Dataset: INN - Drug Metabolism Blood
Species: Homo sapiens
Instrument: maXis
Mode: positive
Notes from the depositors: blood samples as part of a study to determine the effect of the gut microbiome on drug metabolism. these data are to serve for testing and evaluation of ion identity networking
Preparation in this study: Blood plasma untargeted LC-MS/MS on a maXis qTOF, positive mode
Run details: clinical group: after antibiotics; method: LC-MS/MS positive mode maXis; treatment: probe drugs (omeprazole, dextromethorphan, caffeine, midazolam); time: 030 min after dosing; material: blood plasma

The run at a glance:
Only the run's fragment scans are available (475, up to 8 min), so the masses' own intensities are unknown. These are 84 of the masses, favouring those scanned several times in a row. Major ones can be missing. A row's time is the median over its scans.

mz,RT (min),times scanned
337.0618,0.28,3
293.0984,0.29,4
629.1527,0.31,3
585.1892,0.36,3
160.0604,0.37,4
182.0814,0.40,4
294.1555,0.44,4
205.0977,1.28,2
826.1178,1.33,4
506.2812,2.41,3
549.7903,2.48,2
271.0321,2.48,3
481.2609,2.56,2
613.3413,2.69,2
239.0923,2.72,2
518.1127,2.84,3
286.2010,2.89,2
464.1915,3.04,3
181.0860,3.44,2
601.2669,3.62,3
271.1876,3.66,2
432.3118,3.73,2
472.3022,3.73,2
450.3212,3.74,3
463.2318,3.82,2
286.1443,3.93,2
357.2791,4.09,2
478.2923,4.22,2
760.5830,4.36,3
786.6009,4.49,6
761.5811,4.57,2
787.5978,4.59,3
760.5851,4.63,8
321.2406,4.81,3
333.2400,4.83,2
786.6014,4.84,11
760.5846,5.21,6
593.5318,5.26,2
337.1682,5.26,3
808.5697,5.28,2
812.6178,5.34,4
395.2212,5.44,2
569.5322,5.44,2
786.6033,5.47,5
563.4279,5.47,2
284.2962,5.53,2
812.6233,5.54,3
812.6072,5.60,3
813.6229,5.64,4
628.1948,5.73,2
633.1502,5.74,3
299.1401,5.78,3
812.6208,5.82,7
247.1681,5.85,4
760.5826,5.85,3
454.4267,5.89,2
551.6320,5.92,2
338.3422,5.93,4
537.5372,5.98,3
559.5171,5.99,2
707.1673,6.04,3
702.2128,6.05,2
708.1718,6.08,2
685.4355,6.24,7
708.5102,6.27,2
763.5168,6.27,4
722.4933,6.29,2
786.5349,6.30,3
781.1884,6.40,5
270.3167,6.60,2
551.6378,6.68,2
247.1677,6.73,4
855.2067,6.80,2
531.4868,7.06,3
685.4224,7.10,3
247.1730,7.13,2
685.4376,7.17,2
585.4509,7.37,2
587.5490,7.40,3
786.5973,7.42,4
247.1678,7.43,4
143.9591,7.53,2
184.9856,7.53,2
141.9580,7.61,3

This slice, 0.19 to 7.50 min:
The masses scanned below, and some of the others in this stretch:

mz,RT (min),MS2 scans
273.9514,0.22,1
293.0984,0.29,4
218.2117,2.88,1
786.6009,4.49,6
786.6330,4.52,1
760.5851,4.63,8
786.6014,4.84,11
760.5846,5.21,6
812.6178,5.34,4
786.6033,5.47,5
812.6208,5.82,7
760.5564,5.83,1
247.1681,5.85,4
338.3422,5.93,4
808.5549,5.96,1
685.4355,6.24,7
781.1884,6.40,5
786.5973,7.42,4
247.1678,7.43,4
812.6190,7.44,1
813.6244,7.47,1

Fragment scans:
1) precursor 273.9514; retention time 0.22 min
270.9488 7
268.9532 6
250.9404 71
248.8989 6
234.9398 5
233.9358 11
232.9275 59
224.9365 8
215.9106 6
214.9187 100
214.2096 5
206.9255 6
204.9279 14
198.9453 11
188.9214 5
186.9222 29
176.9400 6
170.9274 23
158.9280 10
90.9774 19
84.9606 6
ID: Likely inorganic or metal-containing ion. Estimated probability 0.80.

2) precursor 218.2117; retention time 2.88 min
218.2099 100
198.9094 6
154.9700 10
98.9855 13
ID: Best ion formula, uncertain: C12H28NO2+.

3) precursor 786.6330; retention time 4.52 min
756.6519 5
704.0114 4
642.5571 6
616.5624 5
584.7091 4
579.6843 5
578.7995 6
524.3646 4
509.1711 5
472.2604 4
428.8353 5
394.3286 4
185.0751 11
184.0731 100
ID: Best ion formula, uncertain: C45H89NO7P+. Estimated probability 0.51.
Annotated peaks:
- m/z 184.0731 C5H15NO4P+
- m/z 394.3286 C24H44NO3+
- m/z 616.5624 C40H74NO3+
- m/z 642.5571 C38H77NO4P+ loss of C7H12O3

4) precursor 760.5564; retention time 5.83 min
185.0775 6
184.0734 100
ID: Best ion formula, uncertain: C40H79N3O8P+. Estimated probability 0.70.
Structure candidates for C40H79N3O8P [M+H]+, most likely first:
- CCCCCCCCCCCCCCCC(=O)OCC(COP(=O)(O)OCC[N+](C)(C)C)OC(=O)CCCCCCCCCCC1(CCCC)N=N1, p=0.13
- CCCCCCCCCCCCCC(=O)OCC(COP(=O)(O)OCC[N+](C)(C)C)OC(=O)CCCCC1(CCCCCCCCCCCC)N=N1, p=0.06
- CCCCCCCCCCCCCCCC(=O)OCC(COP(=O)(O)OCC[N+](C)(C)C)OC(=O)CCCCC1(CCCCCCCCCC)N=N1, p=0.05
- CCCCCCCCCCCCCC(=O)OCC(COP(=O)(O)OCC[N+](C)(C)C)OC(=O)CCCCCCCCCCCCC1(CCCC)N=N1, p=0.05
- not listed, p=0.71

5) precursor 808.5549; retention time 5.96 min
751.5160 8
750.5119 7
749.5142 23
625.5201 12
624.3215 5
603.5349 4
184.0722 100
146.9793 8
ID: Best ion formula, uncertain: C43H80NNaO9P+. Another ion of the same compound would help confirm this. Estimated probability 0.59.
Annotated peaks:
- m/z 624.3215 C30H52NNaO9P+ loss of C13H28

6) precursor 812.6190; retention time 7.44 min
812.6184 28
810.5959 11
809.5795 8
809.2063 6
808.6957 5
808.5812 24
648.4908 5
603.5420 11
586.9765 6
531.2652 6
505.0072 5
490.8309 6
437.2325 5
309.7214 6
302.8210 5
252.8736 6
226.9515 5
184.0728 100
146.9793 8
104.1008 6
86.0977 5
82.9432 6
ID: Probably PC 38:3, C46H86NO8P, as [M+H]+. Estimated probability 0.80.
Annotated peaks:
- m/z 86.0977 C5H12N+
- m/z 184.0728 C5H15NO4P+
- m/z 812.6184 C46H87NO8P+ (precursor)

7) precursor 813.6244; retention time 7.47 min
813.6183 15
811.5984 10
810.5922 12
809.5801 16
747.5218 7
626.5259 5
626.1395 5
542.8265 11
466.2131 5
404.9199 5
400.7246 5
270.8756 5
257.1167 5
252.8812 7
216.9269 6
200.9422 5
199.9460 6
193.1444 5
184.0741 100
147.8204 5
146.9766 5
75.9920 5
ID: Probably PC 38:3, C46H86NO8P, as [M+H]+. The selected precursor is its M+1 isotope peak. Estimated probability 0.71.

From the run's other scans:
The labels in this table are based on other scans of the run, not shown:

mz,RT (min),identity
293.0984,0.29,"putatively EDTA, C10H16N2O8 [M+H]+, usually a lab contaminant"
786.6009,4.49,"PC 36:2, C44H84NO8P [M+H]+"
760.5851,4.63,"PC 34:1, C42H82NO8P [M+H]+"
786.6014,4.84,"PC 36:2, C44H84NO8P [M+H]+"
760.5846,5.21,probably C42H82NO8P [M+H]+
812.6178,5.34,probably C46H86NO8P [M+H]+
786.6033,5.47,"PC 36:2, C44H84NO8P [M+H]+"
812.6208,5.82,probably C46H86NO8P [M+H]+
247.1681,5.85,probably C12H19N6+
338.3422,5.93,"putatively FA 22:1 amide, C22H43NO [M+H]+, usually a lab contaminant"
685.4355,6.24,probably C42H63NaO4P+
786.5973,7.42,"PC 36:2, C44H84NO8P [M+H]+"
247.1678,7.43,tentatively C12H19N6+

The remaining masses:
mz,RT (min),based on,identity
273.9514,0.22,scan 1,probably an inorganic or metal-containing ion
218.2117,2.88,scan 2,tentatively C12H28NO2+
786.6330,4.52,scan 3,tentatively C45H89NO7P+
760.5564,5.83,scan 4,tentatively C40H79N3O8P+
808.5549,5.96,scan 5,tentatively C43H80NNaO9P+
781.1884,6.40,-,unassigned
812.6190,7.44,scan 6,"likely PC 38:3, C46H86NO8P [M+H]+"
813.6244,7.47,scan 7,perhaps an isotope peak of C46H87NO8P+